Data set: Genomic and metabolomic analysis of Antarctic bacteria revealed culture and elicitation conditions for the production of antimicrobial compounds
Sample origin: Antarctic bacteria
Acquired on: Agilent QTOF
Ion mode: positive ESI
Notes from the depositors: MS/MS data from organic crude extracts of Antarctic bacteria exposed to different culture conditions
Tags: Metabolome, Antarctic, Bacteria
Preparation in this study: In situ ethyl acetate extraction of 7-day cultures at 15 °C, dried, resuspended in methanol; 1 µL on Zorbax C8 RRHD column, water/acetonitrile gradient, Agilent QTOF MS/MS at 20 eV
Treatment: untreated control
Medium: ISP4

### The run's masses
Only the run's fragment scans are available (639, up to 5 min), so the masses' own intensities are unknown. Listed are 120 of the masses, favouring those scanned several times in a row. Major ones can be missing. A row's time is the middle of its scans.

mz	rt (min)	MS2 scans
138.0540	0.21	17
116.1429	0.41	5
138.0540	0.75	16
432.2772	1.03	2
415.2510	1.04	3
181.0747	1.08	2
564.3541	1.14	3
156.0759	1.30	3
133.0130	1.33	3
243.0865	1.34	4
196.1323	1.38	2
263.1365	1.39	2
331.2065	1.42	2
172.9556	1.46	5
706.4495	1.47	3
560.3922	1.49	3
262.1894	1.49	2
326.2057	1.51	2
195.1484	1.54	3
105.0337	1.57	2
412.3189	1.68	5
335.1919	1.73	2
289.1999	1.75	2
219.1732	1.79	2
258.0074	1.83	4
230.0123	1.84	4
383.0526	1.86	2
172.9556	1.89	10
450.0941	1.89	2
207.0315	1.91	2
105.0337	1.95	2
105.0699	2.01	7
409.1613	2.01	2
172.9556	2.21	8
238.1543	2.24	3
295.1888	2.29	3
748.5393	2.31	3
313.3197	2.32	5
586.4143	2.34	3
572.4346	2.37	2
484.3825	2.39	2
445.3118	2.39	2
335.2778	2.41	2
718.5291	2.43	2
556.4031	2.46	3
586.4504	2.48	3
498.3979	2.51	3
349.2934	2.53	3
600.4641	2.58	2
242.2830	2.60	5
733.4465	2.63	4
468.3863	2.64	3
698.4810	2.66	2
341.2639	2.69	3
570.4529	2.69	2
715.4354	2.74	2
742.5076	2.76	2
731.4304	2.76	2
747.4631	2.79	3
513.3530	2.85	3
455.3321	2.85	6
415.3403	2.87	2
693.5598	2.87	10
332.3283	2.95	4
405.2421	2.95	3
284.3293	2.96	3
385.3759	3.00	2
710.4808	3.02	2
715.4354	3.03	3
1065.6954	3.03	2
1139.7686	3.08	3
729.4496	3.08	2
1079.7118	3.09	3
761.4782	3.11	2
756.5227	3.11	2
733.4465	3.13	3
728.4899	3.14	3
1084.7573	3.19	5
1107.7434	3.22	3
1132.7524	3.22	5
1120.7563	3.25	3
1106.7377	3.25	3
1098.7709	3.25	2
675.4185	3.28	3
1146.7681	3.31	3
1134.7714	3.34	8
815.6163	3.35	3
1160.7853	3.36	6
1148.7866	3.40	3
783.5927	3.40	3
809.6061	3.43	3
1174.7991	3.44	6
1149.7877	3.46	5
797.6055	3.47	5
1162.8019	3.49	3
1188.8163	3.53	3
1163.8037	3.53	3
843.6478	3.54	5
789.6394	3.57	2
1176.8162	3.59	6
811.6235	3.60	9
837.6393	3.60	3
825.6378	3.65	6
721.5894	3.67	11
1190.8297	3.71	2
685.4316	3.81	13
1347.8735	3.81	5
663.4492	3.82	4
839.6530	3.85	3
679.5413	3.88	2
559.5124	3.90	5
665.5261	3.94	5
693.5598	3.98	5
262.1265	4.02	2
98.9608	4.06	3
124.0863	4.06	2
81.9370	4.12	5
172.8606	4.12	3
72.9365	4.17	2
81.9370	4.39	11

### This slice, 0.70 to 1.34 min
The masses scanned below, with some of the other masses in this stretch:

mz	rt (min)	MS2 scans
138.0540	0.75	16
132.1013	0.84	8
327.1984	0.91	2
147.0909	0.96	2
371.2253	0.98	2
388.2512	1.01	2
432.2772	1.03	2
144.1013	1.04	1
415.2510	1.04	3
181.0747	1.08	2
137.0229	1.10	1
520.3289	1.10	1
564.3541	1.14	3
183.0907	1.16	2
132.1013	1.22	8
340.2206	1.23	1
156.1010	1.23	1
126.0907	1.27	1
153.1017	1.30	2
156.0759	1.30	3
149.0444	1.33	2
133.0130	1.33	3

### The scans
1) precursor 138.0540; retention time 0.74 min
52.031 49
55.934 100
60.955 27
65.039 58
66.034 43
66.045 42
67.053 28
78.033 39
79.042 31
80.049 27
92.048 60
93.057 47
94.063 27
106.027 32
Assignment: The ion is C7H8NO2+. (p = 1.00). Likely class: Pyridines and derivatives.
Peak assignments: m/z 65.039 C5H5+ loss of C2H3NO2; m/z 66.034 C4H4N+ loss of C3H4O2; m/z 67.053 C5H7+ loss of C2HNO2; m/z 78.033 C5H4N+ loss of C2H4O2; m/z 80.049 C5H6N+ loss of C2H2O2; m/z 92.048 C6H6N+ loss of CH2O2; m/z 106.027 C6H4NO+ loss of CH4O

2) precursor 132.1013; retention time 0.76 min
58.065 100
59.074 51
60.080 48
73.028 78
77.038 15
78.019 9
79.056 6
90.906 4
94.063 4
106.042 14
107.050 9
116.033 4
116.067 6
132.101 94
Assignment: Likely Beta-alanine betaine, C[N+](C)(C)CCC(=O)[O-] or a close isomer (C6H13NO2, [M+H]+). This scan alone may not settle the call. (p = 0.72).
Peak assignments: m/z 58.065 C3H8N+ dimethyliminium; m/z 60.080 C3H10N+ protonated trimethylamine; m/z 73.028 C3H5O2+ loss of C3H9N; m/z 132.101 precursor

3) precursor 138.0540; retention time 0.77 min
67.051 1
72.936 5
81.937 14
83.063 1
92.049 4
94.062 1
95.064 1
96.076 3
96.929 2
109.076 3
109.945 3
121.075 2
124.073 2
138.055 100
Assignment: The ion is C7H8NO2+. This scan alone may not settle the call.

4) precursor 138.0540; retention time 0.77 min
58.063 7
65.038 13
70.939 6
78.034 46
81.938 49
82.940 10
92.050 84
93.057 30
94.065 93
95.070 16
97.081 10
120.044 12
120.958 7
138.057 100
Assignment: Mass differences fit H2O to 120.044, CO2 to 94.065, C2H4O2 to 78.034. Fragments with one fitting formula: 78.034 C5H4N+.

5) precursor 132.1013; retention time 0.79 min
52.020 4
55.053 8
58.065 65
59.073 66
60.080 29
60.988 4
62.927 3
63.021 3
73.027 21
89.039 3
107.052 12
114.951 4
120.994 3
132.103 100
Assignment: Mass differences fit C3H9N to 73.027. Ranked ion formulas (unconfirmed): C6H14NO2+ 0.60. If C6H14NO2+: assigned product ions: 73.027 C3H5O2+, 60.080 C3H10N+, 58.065 C3H8N+, 55.053 C4H7+.

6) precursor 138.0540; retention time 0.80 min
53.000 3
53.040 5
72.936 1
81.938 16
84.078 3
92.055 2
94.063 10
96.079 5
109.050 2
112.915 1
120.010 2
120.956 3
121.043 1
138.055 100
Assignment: Tentative composition C7H8NO2+.

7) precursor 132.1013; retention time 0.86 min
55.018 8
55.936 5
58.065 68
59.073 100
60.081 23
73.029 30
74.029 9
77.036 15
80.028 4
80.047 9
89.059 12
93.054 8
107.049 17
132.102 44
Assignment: Likely formula C6H13NO2 ([M+H]+, ion C6H14NO2+). (p = 0.88).
Peak assignments: m/z 55.018 C3H3O+; m/z 58.065 C3H8N+ loss of C3H6O2; m/z 60.081 C3H10N+ loss of C3H4O2; m/z 73.029 C3H5O2+ loss of C3H9N; m/z 89.059 C4H9O2+ loss of C2H5N; m/z 132.102 precursor
Possible structures for C6H13NO2 [M+H]+ (probability): Beta-alanine betaine, C[N+](C)(C)CCC(=O)[O-] (0.55); other (0.45)

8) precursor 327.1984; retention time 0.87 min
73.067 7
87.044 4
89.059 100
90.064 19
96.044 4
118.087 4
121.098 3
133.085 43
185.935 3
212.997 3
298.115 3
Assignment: [M+H]+ of C14H30O8, probably heptaethylene glycol, OCCOCCOCCOCCOCCOCCOCCO. (p = 0.86). Likely class: Organooxygen compounds. This scan alone may not settle the call.
Peak assignments: m/z 87.044 C4H7O2+; m/z 89.059 C4H9O2+ (*CCOCCO); m/z 133.085 C6H13O3+ (*CCOCCOCCO)
Possible structures for C14H30O8 [M+H]+ (probability): heptaethylene glycol, OCCOCCOCCOCCOCCOCCOCCO (0.86); other (0.14)

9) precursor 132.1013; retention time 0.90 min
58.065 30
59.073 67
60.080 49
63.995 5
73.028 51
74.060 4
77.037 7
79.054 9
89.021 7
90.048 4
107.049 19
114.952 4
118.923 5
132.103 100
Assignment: Likely formula C6H13NO2 ([M+H]+, ion C6H14NO2+). (p = 0.88).
Peak assignments: m/z 58.065 C3H8N+ loss of C3H6O2; m/z 60.080 C3H10N+ loss of C3H4O2; m/z 73.028 C3H5O2+ loss of C3H9N; m/z 74.060 C3H8NO+ loss of C3H6O; m/z 79.054 C6H7+ loss of 2 H2O + NH3; m/z 132.103 precursor
Possible structures for C6H13NO2 [M+H]+ (probability): Beta-alanine betaine, C[N+](C)(C)CCC(=O)[O-] (0.55); other (0.45)

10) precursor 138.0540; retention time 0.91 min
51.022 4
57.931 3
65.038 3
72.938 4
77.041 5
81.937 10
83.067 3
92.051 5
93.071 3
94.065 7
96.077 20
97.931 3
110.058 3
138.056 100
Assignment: Tentative composition C7H8NO2+.

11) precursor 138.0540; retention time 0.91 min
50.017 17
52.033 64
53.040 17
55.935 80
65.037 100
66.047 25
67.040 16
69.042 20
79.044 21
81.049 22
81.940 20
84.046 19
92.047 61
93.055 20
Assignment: The ion is C7H8NO2+. This scan alone may not settle the call. Much of the strong signal is not assigned to this ion.

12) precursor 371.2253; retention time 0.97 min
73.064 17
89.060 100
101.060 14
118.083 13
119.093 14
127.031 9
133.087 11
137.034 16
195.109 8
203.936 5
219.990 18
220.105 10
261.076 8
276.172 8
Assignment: [M+H]+ of C16H34O9, probably Octaethylene glycol, OCCOCCOCCOCCOCCOCCOCCOCCO. (p = 0.83). Likely class: Organooxygen compounds. This scan alone may not settle the call.
Peak assignments: m/z 73.064 C4H9O+; m/z 89.060 C4H9O2+ (*CCOCCO); m/z 101.060 C5H9O2+; m/z 133.087 C6H13O3+ (*CCOCCOCCO)
Possible structures for C16H34O9 [M+H]+ (probability): Octaethylene glycol, OCCOCCOCCOCCOCCOCCOCCOCCO (0.83); other (0.17)

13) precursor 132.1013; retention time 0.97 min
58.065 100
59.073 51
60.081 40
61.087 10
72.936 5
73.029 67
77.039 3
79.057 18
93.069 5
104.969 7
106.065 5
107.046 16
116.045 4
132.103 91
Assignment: Likely formula C6H13NO2 ([M+H]+, ion C6H14NO2+). (p = 0.89).
Peak assignments: m/z 58.065 C3H8N+ loss of C3H6O2; m/z 60.081 C3H10N+ loss of C3H4O2; m/z 73.029 C3H5O2+ loss of C3H9N; m/z 132.103 precursor
Possible structures for C6H13NO2 [M+H]+ (probability): Beta-alanine betaine, C[N+](C)(C)CCC(=O)[O-] (0.55); other (0.45)

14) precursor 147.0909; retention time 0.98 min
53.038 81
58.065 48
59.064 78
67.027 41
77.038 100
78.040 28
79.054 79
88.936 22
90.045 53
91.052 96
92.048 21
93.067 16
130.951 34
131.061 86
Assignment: Tentatively Dimethylbenzimidazole, Cc1cc2nc[nH]c2cc1C or a related isomer (C9H10N2, [M+H]+). (p = 0.57).
Peak assignments: m/z 53.038 C4H5+ loss of C5H6N2; m/z 58.065 C3H8N+ loss of C6H3N; m/z 67.027 C3H3N2+ loss of C6H8; m/z 77.038 C6H5+ loss of C3H6N2; m/z 79.054 C6H7+ loss of C3H4N2; m/z 92.048 C6H6N+ loss of C3H5N; m/z 131.061 C8H7N2+ loss of CH4
Possible structures for C9H10N2 [M+H]+ (probability): Dimethylbenzimidazole, Cc1cc2nc[nH]c2cc1C (0.39); 2-[1-(cyanomethyl)cyclopent-3-en-1-yl]acetonitrile, N#CCC1(CC#N)CC=CC1 (0.05); other (0.56)

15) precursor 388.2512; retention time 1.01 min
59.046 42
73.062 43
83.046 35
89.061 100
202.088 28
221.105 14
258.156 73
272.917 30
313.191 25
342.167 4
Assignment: The ion is C16H38NO9+. This scan alone may not settle the call.

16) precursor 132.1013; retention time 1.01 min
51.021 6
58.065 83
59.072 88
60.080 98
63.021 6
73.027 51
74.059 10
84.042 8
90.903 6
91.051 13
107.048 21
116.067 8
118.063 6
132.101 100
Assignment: Likely formula C6H13NO2 ([M+H]+, ion C6H14NO2+). (p = 0.87).
Peak assignments: m/z 51.021 C4H3+; m/z 58.065 C3H8N+ loss of C3H6O2; m/z 60.080 C3H10N+ loss of C3H4O2; m/z 63.021 C5H3+; m/z 73.027 C3H5O2+ loss of C3H9N; m/z 74.059 C3H8NO+ loss of C3H6O; m/z 132.101 precursor
Possible structures for C6H13NO2 [M+H]+ (probability): Beta-alanine betaine, C[N+](C)(C)CCC(=O)[O-] (0.54); other (0.46)

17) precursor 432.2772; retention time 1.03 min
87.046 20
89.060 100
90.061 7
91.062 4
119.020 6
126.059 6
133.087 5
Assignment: [M+NH4]+ of C18H38O10, probably Nonaethylene glycol, OCCOCCOCCOCCOCCOCCOCCOCCOCCO. (p = 0.74). Likely class: Organooxygen compounds.
Peak assignments: m/z 89.060 C4H9O2+ (*CCOCCO); m/z 133.087 C6H13O3+ (*CCOCCOCCO)
Possible structures for C18H38O10 [M+NH4]+ (probability): Nonaethylene glycol, OCCOCCOCCOCCOCCOCCOCCOCCOCCO (0.74); other (0.26)

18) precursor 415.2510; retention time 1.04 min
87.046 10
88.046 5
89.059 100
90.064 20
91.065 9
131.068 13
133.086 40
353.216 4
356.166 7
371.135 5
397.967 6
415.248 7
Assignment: Comes out with scan 17, and the two masses fit one molecule, C18H38O10, as [M+NH4]+ there and [M+H]+ here. [M+H]+ of C18H38O10, probably Nonaethylene glycol, OCCOCCOCCOCCOCCOCCOCCOCCOCCO. (p = 0.74). Likely class: Organooxygen compounds.
Peak assignments: m/z 89.059 C4H9O2+ (*CCOCCO); m/z 131.068 C6H11O3+; m/z 133.086 C6H13O3+ (*CCOCCOCCO); m/z 415.248 precursor
Possible structures for C18H38O10 [M+H]+ (probability): Nonaethylene glycol, OCCOCCOCCOCCOCCOCCOCCOCCOCCO (0.74); other (0.26)

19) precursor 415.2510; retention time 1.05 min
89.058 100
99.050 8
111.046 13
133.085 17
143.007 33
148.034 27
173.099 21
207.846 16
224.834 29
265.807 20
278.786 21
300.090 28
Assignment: Comes out with scan 17, and together they fit one molecule, C18H38O10, as [M+NH4]+ there and [M+H]+ here. [M+H]+ of C18H38O10, probably Nonaethylene glycol, OCCOCCOCCOCCOCCOCCOCCOCCOCCO. Much of the strong signal is not assigned to this ion.

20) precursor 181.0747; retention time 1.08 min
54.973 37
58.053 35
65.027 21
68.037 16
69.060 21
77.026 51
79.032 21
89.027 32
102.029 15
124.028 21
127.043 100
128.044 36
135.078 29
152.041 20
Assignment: The ion is C12H9N2+. This scan alone may not settle the call.

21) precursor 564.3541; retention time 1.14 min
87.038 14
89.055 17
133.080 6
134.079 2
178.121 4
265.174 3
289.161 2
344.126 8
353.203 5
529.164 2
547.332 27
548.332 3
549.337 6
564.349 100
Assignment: Mass differences fit NH3 to 547.332. Fragments with one fitting formula: 134.079 C5H12NO3+.

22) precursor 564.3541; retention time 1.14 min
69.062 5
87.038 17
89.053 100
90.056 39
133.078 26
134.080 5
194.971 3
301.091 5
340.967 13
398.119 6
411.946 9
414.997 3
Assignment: Tentative composition C24H54NO13+. This scan alone may not settle the call. Much of the strong signal is not assigned to this ion.

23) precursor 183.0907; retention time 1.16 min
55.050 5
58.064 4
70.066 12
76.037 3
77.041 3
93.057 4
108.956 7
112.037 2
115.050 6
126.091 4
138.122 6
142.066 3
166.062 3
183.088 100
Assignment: Fragments with one fitting formula: 58.064 C3H8N+.

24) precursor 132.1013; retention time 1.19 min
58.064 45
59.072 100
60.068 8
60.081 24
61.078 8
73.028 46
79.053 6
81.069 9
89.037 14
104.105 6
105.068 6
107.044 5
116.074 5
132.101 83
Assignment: Likely formula C6H13NO2 ([M+H]+, ion C6H14NO2+). (p = 0.87).
Peak assignments: m/z 58.064 C3H8N+ loss of C3H6O2; m/z 60.081 C3H10N+ loss of C3H4O2; m/z 73.028 C3H5O2+ loss of C3H9N; m/z 79.053 C6H7+ loss of 2 H2O + NH3; m/z 132.101 precursor
Possible structures for C6H13NO2 [M+H]+ (probability): Beta-alanine betaine, C[N+](C)(C)CCC(=O)[O-] (0.54); other (0.46)

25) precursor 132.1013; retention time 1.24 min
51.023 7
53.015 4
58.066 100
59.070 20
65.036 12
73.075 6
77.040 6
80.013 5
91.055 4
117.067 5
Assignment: The ion is C6H14NO2+. This scan alone may not settle the call. (p = 0.98).
Peak assignments: m/z 51.023 C4H3+; m/z 58.066 C3H8N+ loss of C3H6O2
Possible structures (probability): Alanine betaine, CC(C(=O)[O-])[N+](C)(C)C as [M+H]+ (0.26); (2-methoxy-2-oxoethyl)-trimethylazanium, COC(=O)C[N+](C)(C)C as [M]+ (0.05); Beta-alanine betaine, C[N+](C)(C)CCC(=O)[O-] as [M+H]+ (0.04); (3-hydroxy-2-oxopropyl)-trimethylazanium, C[N+](C)(C)CC(=O)CO as [M]+ (0.03); other (0.62)

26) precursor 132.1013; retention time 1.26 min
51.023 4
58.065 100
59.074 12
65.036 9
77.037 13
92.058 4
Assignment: Likely formula C6H13NO2 ([M+H]+, ion C6H14NO2+). (p = 0.73).
Peak assignments: m/z 58.065 C3H8N+ loss of C3H6O2
Possible structures (probability): Alanine betaine, CC(C(=O)[O-])[N+](C)(C)C as [M+H]+ (0.29); (2-methoxy-2-oxoethyl)-trimethylazanium, COC(=O)C[N+](C)(C)C as [M]+ (0.07); Beta-alanine betaine, C[N+](C)(C)CCC(=O)[O-] as [M+H]+ (0.04); (3-hydroxy-2-oxopropyl)-trimethylazanium, C[N+](C)(C)CC(=O)CO as [M]+ (0.04); other (0.56)

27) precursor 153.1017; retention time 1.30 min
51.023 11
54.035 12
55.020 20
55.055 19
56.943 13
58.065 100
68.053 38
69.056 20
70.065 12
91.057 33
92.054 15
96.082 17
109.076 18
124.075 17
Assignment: Tentative composition C8H13N2O+. (p = 0.78).
Peak assignments: m/z 51.023 C4H3+; m/z 54.035 C3H4N+ loss of C5H9NO; m/z 55.055 C4H7+ loss of C4H6N2O; m/z 58.065 C3H8N+ loss of C5H5NO; m/z 70.065 C4H8N+ loss of C4H5NO; m/z 96.082 C6H10N+ loss of C2H3NO; m/z 109.076 C6H9N2+ loss of C2H4O; m/z 124.075 C7H10NO+ loss of CH3N

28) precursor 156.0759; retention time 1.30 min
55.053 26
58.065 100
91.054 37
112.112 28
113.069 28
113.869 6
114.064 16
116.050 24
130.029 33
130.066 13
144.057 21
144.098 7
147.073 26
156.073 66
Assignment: Mass differences fit HNCO to 113.069. Fragments with one fitting formula: 114.064 C4H8N3O+, 58.065 C3H8N+, 55.053 C4H7+.

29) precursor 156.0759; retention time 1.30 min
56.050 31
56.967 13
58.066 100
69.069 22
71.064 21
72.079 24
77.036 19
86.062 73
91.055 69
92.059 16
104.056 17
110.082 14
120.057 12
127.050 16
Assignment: Likely formula C6H9N3O2 ([M+H]+, ion C6H10N3O2+).

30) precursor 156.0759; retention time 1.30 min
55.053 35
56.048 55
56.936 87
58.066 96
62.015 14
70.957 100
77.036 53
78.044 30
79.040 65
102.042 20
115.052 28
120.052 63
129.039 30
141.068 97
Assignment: Tentative composition C6H10N3O2+. This scan alone may not settle the call.

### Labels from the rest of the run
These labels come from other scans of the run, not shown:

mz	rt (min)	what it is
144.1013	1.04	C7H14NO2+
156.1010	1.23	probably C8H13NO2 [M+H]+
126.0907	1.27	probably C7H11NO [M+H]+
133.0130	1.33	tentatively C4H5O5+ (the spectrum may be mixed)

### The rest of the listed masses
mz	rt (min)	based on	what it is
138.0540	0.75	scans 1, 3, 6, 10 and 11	C7H8NO2+
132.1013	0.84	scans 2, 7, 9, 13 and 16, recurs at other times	likely Beta-alanine betaine or an isomer, C6H13NO2 [M+H]+ (perhaps background, or a peak's tail)
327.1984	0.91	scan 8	likely heptaethylene glycol, C14H30O8 [M+H]+, usually a lab contaminant
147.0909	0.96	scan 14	tentatively Dimethylbenzimidazole or an isomer, C9H10N2 [M+H]+
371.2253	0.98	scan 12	likely Octaethylene glycol, C16H34O9 [M+H]+, usually a lab contaminant
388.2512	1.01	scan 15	probably C16H38NO9+
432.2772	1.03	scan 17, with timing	probably [M+NH4]+ of the molecule that gives 415.2510 (likely Nonaethylene glycol), usually a lab contaminant
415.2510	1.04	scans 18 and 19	likely Nonaethylene glycol, C18H38O10 [M+H]+, usually a lab contaminant
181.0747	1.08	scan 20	probably C12H9N2+
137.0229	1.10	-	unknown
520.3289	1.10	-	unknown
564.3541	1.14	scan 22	tentatively C24H54NO13+ (the spectrum may be mixed)
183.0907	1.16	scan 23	unknown
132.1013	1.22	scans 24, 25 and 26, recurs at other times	probably C6H13NO2 [M+H]+ (perhaps background, or a peak's tail)
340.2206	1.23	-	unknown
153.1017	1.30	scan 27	tentatively C8H13N2O+
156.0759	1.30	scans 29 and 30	probably C6H9N3O2 [M+H]+
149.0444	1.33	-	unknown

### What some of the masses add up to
- At 1.04 min, 2 masses probably come from one molecule, likely Nonaethylene glycol (C18H38O10), usually a lab contaminant: 415.2510 [M+H]+ and 432.2772 [M+NH4]+.